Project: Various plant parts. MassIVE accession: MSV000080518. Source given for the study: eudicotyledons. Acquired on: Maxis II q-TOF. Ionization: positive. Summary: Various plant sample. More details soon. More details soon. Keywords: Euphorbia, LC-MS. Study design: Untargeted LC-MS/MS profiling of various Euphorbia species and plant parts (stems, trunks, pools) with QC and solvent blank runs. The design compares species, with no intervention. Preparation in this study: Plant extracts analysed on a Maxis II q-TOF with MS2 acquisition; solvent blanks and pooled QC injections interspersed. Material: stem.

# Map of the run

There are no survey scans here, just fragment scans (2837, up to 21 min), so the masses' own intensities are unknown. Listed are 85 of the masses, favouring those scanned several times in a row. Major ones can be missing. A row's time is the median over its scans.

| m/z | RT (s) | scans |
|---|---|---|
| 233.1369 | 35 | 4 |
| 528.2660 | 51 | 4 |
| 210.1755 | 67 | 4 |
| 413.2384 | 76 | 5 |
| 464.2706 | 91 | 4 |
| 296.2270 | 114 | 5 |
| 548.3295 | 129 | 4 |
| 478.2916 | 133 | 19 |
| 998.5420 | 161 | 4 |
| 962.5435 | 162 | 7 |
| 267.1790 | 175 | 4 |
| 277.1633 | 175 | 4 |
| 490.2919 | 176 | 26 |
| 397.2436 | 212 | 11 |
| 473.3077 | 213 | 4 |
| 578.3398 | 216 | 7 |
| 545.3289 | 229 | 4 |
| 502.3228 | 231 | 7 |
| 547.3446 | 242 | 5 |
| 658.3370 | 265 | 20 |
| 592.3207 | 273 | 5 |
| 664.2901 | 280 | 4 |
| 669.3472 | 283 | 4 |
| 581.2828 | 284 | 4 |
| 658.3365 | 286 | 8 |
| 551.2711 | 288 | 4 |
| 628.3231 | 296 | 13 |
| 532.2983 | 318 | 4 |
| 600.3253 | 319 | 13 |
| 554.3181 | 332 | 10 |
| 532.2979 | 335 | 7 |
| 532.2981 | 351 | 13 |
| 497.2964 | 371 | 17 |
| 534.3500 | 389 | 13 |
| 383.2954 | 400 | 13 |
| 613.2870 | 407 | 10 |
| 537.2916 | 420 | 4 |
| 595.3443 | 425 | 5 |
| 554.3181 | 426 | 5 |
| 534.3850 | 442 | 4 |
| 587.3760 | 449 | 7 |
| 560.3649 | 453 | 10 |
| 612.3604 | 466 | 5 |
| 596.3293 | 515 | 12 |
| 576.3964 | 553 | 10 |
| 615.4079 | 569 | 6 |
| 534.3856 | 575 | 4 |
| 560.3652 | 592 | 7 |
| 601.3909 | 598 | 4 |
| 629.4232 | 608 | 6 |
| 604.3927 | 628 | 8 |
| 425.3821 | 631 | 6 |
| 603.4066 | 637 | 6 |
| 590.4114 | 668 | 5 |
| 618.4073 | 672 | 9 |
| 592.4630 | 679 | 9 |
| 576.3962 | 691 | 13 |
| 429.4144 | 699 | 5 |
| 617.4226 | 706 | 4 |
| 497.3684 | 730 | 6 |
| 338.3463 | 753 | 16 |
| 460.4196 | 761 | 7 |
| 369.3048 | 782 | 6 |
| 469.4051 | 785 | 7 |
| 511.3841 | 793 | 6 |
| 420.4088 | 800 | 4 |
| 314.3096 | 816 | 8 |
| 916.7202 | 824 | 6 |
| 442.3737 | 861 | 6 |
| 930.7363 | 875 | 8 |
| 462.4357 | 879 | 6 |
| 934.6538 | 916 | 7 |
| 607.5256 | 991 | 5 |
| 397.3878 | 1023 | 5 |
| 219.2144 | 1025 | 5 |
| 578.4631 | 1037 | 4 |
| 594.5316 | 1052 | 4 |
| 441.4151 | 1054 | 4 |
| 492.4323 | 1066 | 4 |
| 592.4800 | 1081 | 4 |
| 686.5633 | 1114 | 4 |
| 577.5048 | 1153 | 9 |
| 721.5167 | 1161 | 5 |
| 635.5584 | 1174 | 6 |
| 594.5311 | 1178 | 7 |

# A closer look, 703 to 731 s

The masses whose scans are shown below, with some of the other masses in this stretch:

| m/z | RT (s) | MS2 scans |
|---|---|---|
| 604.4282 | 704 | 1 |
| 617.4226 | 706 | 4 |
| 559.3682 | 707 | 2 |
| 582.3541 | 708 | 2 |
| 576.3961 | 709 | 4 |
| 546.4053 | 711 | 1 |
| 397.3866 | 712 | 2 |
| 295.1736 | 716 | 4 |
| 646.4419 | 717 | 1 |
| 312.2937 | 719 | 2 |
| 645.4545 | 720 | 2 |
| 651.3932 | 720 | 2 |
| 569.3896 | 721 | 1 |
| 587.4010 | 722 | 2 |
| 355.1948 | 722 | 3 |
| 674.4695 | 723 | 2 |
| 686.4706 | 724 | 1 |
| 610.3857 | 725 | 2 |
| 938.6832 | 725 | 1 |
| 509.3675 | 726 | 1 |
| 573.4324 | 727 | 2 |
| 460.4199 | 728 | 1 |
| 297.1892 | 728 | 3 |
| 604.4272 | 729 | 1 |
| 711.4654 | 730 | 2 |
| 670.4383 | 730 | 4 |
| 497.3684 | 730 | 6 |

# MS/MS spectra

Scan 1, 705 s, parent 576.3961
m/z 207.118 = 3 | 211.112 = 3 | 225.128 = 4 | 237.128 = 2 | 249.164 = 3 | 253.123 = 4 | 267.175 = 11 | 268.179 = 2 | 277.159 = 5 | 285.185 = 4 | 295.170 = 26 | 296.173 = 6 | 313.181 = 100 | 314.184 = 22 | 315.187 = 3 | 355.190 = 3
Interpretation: C33H54NO7+; most likely C33H50O7 as [M+NH4]+. No structure assigned. A better scan would help confirm this.
Fragment ions:
- m/z 225.128 C16H17O+
- m/z 267.175 C19H23O+
- m/z 277.159 C20H21O+
- m/z 285.185 C19H25O2+
- m/z 313.181 C20H25O3+

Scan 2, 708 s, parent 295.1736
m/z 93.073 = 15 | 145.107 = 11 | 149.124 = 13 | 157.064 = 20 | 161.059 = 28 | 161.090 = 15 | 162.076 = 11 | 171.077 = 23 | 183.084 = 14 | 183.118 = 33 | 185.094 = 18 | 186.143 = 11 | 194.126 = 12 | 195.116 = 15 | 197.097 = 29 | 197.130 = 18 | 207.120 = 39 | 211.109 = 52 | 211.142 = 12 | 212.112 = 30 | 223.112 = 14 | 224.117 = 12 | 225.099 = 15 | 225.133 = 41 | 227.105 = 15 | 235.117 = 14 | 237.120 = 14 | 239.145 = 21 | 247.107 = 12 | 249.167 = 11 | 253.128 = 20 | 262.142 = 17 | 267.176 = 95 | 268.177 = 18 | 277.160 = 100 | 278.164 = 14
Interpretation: Precursor loses C3H6 to 253.128, CH2O2 to 249.167.

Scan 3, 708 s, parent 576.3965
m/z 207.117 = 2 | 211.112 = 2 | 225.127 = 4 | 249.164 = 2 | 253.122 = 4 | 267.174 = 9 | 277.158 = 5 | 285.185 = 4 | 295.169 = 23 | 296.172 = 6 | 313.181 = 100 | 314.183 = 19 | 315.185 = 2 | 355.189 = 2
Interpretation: C33H54NO7+; most likely C33H50O7 as [M+NH4]+. No structure assigned. Likely class: Prenol lipids. A better scan would help confirm this.
Fragment ions:
- m/z 225.127 C16H17O+
- m/z 267.174 C19H23O+
- m/z 277.158 C20H21O+
- m/z 313.181 C20H25O3+

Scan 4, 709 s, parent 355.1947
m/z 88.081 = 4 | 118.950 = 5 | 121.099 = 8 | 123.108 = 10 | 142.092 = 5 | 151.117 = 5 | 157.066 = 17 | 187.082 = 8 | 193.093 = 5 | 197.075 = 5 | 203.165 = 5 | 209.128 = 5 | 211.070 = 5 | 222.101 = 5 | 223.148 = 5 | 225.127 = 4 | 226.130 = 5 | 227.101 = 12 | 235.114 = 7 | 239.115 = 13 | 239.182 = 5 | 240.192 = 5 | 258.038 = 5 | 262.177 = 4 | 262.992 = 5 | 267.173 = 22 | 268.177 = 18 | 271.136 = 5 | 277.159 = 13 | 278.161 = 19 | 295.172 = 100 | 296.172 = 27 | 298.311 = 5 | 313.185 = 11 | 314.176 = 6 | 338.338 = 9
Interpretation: Tentative composition C22H27O4+. Another ion of the same compound would help confirm this.
Fragment ions:
- m/z 121.099 C9H13+
- m/z 157.066 C11H9O+ (loss of C11H18O3)
- m/z 223.148 C17H19+ (loss of C5H8O4)
- m/z 225.127 C16H17O+ (loss of C6H10O3)
- m/z 235.114 C17H15O+ (loss of C5H12O3)
- m/z 267.173 C19H23O+ (loss of C3H4O3)
- m/z 277.159 C20H21O+ (loss of C2H6O3)

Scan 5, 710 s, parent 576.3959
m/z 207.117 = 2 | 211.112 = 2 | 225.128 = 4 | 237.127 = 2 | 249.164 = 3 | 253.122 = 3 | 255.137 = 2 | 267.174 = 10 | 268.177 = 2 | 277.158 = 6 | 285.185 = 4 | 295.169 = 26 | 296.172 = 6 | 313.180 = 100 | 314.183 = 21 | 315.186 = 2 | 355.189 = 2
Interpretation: C33H54NO7+; most likely C33H50O7 as [M+NH4]+. No structure assigned. A better scan would help confirm this.
Fragment ions:
- m/z 225.128 C16H17O+
- m/z 267.174 C19H23O+
- m/z 277.158 C20H21O+
- m/z 285.185 C19H25O2+
- m/z 313.180 C20H25O3+

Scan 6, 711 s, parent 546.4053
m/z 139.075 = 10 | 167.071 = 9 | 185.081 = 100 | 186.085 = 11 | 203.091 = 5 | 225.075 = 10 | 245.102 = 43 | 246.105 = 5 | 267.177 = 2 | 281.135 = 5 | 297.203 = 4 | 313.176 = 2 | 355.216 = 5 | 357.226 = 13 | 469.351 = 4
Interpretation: C29H56NO8+; most likely C29H52O8 as [M+NH4]+. No structure assigned.
Fragment ions:
- m/z 139.075 C8H11O2+
- m/z 167.071 C9H11O3+
- m/z 185.081 C9H13O4+
- m/z 203.091 C9H15O5+
- m/z 225.075 C11H13O5+
- m/z 245.102 C11H17O6+
- m/z 297.203 C17H29O4+
- m/z 357.226 C19H33O6+ (loss of C10H23NO2)
- m/z 469.351 C27H49O6+ (loss of C2H7NO2)

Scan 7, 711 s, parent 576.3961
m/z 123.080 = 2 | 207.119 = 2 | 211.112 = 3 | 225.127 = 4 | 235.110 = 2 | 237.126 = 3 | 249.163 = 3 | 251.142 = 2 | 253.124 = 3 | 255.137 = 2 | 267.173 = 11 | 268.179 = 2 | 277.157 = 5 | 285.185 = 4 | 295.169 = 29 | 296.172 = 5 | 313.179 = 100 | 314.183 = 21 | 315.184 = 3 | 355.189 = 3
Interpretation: C33H54NO7+; most likely C33H50O7 as [M+NH4]+. No structure assigned. Likely class: Prenol lipids.
Fragment ions:
- m/z 225.127 C16H17O+
- m/z 267.173 C19H23O+
- m/z 277.157 C20H21O+
- m/z 285.185 C19H25O2+
- m/z 313.179 C20H25O3+

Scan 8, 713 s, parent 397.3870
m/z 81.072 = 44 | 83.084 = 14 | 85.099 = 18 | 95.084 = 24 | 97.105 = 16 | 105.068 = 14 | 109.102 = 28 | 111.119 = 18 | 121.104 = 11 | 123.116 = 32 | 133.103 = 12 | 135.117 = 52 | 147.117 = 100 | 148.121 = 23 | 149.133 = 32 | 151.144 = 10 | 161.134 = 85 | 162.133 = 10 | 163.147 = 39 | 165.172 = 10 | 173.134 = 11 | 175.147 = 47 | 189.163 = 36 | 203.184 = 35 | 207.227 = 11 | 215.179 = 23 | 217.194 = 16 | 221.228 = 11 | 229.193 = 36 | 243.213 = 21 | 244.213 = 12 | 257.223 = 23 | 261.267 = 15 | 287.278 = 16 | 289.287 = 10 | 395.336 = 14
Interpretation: The ion is C29H49+. Likely class: Steroids and steroid derivatives.
Fragment ions:
- m/z 83.084 C6H11+
- m/z 85.099 C6H13+
- m/z 95.084 C7H11+
- m/z 105.068 C8H9+
- m/z 109.102 C8H13+
- m/z 123.116 C9H15+
- m/z 133.103 C10H13+
- m/z 135.117 C10H15+
- m/z 147.117 C11H15+
- m/z 149.133 C11H17+
- m/z 161.134 C12H17+
- m/z 163.147 C12H19+
- m/z 175.147 C13H19+
- m/z 189.163 C14H21+
- m/z 215.179 C16H23+ (loss of C13H26)
- m/z 217.194 C16H25+ (loss of C13H24)
- m/z 221.228 C16H29+ (loss of C13H20)
- m/z 229.193 C17H25+ (loss of C12H24)
- m/z 243.213 C18H27+ (loss of C11H22)
- m/z 289.287 C21H37+ (loss of C8H12)
Candidates for C29H52O2 [M+H-2H2O]+, with the chance of each:
- CCC(CCC(C)C1CCC2C3CCC4CC(O)CCC4(C)C3CC(O)C12C)C(C)C (6%)
- Stigmastane-3,6-diol, CCC(CCC(C)C1CCC2C3CC(O)C4CC(O)CCC4(C)C3CCC12C)C(C)C (5%)
- not listed (89%)

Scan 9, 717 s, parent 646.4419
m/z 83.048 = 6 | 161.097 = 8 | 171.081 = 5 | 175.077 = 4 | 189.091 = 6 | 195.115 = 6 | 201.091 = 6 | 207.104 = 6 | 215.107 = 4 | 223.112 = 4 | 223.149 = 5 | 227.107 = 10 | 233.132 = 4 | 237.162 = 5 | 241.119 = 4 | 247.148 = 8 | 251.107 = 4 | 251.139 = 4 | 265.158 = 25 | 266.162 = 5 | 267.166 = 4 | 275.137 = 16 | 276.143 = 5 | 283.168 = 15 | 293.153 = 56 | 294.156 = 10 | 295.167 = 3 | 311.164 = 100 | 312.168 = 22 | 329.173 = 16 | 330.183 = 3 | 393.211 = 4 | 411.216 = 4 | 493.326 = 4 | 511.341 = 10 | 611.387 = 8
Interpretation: Tentative formulas, best first: C34H65NO8P+, score 0.18.

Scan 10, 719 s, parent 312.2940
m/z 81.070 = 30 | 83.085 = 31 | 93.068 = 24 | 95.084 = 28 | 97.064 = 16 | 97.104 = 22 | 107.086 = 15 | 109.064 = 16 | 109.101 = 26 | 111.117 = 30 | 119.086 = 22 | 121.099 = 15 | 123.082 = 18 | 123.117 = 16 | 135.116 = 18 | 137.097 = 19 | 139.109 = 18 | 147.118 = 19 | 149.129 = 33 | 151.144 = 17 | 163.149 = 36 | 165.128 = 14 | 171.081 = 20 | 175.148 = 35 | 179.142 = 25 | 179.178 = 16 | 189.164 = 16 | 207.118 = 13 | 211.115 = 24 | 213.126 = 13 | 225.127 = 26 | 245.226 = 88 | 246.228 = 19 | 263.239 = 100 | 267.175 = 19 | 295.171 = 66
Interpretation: Low-mass fragments fit 111.117 C8H15+, 107.086 C8H11+, 83.085 C6H11+.

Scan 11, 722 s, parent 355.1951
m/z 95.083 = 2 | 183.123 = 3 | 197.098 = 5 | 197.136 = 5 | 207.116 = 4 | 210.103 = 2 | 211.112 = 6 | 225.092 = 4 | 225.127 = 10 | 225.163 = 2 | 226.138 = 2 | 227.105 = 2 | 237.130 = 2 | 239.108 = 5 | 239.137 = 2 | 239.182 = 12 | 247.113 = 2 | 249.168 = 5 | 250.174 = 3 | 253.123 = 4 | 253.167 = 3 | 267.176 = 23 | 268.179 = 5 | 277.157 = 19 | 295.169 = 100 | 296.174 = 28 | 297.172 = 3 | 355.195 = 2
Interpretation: C22H27O4+; most likely C22H26O4 as [M+H]+. No structure assigned.
Fragment ions:
- m/z 197.098 C14H13O+ (loss of C8H14O3)
- m/z 211.112 C15H15O+ (loss of C7H12O3)
- m/z 225.092 C15H13O2+ (loss of C7H14O2)
- m/z 225.127 C16H17O+ (loss of C6H10O3)
- m/z 239.108 C16H15O2+ (loss of C6H12O2)
- m/z 239.182 C18H23+ (loss of C4H4O4)
- m/z 253.123 C17H17O2+ (loss of C5H10O2)
- m/z 267.176 C19H23O+ (loss of C3H4O3)
- m/z 277.157 C20H21O+ (loss of C2H6O3)

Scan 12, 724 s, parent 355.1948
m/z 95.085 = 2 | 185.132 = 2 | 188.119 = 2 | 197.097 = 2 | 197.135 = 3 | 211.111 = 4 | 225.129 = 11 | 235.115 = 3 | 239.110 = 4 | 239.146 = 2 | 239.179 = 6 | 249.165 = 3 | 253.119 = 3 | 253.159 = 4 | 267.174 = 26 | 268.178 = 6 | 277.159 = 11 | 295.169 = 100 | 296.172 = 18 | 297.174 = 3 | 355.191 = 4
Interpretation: C22H27O4+; most likely C22H26O4 as [M+H]+. No structure assigned.
Fragment ions:
- m/z 211.111 C15H15O+ (loss of C7H12O3)
- m/z 225.129 C16H17O+ (loss of C6H10O3)
- m/z 239.179 C18H23+ (loss of C4H4O4)
- m/z 253.159 C18H21O+ (loss of C4H6O3)
- m/z 267.174 C19H23O+ (loss of C3H4O3)
- m/z 277.159 C20H21O+ (loss of C2H6O3)
- m/z 355.191 C22H27O4+ (precursor)

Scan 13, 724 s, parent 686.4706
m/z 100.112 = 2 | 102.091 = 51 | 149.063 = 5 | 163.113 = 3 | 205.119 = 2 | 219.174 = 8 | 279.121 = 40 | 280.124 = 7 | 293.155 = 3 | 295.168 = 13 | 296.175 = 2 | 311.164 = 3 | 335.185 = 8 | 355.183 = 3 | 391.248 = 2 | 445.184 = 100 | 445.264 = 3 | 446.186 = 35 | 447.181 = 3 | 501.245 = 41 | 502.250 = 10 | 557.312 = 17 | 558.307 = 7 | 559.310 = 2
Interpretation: Tentative composition C40H64NO8+. A better scan would help confirm this.
Fragment ions:
- m/z 219.174 C15H23O+
- m/z 279.121 C15H19O5+
- m/z 335.185 C19H27O5+
- m/z 445.184 C24H29O8+
- m/z 501.245 C28H37O8+ (loss of C12H27N)
- m/z 557.312 C32H45O8+ (loss of C8H19N)
- m/z 558.307 C31H44NO8+ (loss of C9H20)

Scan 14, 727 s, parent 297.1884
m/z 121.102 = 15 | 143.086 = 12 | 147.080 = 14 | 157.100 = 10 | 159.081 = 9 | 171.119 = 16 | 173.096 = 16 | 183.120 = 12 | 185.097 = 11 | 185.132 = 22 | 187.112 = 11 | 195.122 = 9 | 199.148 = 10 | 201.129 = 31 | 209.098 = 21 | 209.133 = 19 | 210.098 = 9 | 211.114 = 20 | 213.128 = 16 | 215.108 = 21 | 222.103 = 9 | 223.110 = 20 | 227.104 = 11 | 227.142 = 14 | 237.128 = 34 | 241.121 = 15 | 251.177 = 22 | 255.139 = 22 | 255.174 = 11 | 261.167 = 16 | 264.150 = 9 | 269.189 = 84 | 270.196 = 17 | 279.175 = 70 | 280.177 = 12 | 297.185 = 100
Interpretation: Tentative composition C20H25O2+.
Fragment ions:
- m/z 121.102 C9H13+ (loss of C11H12O2)
- m/z 143.086 C11H11+ (loss of C9H14O2)
- m/z 147.080 C10H11O+ (loss of C10H14O)
- m/z 157.100 C12H13+ (loss of C8H12O2)
- m/z 159.081 C11H11O+ (loss of C9H14O)
- m/z 173.096 C12H13O+ (loss of C8H12O)
- m/z 185.097 C13H13O+ (loss of C7H12O)
- m/z 185.132 C14H17+ (loss of C6H8O2)
- m/z 187.112 C13H15O+ (loss of C7H10O)
- m/z 199.148 C15H19+ (loss of C5H6O2)
- m/z 201.129 C14H17O+ (loss of C6H8O)
- m/z 209.098 C15H13O+ (loss of C5H12O)
- m/z 209.133 C16H17+ (loss of C4H8O2)
- m/z 211.114 C15H15O+ (loss of C5H10O)
- m/z 213.128 C15H17O+ (loss of C5H8O)
- m/z 215.108 C14H15O2+ (loss of C6H10)
- m/z 223.110 C16H15O+ (loss of C4H10O)
- m/z 227.104 C15H15O2+ (loss of C5H10)
- m/z 227.142 C16H19O+ (loss of C4H6O)
- m/z 237.128 C17H17O+ (loss of C3H8O)
- m/z 241.121 C16H17O2+ (loss of C4H8)
- m/z 251.177 C19H23+ (loss of CH2O2)
- m/z 255.139 C17H19O2+ (loss of C3H6)
- m/z 255.174 C18H23O+ (loss of C2H2O)
- m/z 269.189 C19H25O+ (loss of CO)
- m/z 279.175 C20H23O+ (loss of H2O)
- m/z 297.185 C20H25O2+ (precursor)

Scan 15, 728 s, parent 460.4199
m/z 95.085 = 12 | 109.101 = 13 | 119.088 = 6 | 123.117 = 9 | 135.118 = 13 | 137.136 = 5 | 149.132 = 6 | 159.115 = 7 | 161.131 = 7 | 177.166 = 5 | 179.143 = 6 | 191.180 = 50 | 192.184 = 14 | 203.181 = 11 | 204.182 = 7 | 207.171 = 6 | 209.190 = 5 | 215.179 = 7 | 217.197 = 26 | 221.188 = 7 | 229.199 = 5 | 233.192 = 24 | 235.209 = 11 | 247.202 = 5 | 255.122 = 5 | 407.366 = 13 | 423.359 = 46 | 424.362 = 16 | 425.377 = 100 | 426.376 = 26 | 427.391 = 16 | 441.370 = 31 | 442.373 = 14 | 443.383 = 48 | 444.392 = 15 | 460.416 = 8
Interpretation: The ion is C30H54NO2+. A better scan would help confirm this.
Fragment ions:
- m/z 95.085 C7H11+
- m/z 109.101 C8H13+
- m/z 123.117 C9H15+
- m/z 135.118 C10H15+
- m/z 149.132 C11H17+
- m/z 159.115 C12H15+
- m/z 161.131 C12H17+
- m/z 179.143 C12H19O+
- m/z 191.180 C14H23+
- m/z 203.181 C15H23+
- m/z 209.190 C14H25O+
- m/z 215.179 C16H23+
- m/z 217.197 C16H25+
- m/z 221.188 C15H25O+
- m/z 233.192 C16H25O+
- m/z 407.366 C30H47+ (loss of 2 H2O + NH3)
- m/z 425.377 C30H49O+ (loss of H2O + NH3)
- m/z 426.376 C29H48NO+
- m/z 443.383 C30H51O2+ (loss of NH3)
- m/z 460.416 C30H54NO2+ (precursor)

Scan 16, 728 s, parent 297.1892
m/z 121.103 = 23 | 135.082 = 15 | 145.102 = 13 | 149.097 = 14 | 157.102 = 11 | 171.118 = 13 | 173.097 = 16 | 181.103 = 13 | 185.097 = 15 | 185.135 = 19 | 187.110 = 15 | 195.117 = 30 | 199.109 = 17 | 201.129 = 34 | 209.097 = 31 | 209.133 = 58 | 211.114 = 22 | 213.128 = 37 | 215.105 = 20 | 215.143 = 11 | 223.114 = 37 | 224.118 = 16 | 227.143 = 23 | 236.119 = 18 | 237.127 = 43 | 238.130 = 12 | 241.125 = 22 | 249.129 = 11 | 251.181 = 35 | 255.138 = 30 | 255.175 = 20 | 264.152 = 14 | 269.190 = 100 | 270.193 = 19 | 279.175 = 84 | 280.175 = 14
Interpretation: Tentative formulas, best first: C17H29O2S+, score 0.16. Precursor loses C4H8 to 241.125. Low-mass fragments fit 121.103 C9H13+.

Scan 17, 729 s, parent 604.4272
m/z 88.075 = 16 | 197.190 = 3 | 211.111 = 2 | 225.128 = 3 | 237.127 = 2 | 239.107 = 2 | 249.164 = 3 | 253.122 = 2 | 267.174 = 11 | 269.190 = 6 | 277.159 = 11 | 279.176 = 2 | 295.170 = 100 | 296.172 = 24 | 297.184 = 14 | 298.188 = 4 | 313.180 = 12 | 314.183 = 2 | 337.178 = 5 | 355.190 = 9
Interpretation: Tentative formulas, best first: C32H63NO7P+, score 0.09. Low-mass fragments fit 88.075 C4H10NO+.

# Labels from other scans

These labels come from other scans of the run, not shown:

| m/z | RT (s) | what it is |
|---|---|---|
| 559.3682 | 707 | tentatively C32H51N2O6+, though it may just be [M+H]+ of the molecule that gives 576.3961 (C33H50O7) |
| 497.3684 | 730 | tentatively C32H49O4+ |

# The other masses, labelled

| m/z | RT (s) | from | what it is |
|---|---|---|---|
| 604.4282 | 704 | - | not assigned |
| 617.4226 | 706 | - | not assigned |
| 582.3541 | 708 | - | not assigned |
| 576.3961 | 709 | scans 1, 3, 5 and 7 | probably C33H50O7 [M+NH4]+ |
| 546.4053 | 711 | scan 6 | probably C29H52O8 [M+NH4]+ |
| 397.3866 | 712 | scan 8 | C29H49+ |
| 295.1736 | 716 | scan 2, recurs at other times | not assigned (perhaps background, or a peak's tail) |
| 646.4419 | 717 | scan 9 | not assigned |
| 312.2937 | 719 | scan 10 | not assigned |
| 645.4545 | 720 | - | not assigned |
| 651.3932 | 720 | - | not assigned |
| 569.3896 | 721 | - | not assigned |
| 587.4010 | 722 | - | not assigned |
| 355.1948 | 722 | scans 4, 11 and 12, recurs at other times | probably C22H26O4 [M+H]+ (perhaps background, or a peak's tail) |
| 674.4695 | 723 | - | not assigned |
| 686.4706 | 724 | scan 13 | tentatively C40H64NO8+ |
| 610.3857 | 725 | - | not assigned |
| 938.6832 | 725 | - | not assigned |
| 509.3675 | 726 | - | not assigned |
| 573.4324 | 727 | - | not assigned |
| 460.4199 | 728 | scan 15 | probably C30H54NO2+ |
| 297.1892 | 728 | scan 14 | tentatively C20H25O2+ |
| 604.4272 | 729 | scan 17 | not assigned |
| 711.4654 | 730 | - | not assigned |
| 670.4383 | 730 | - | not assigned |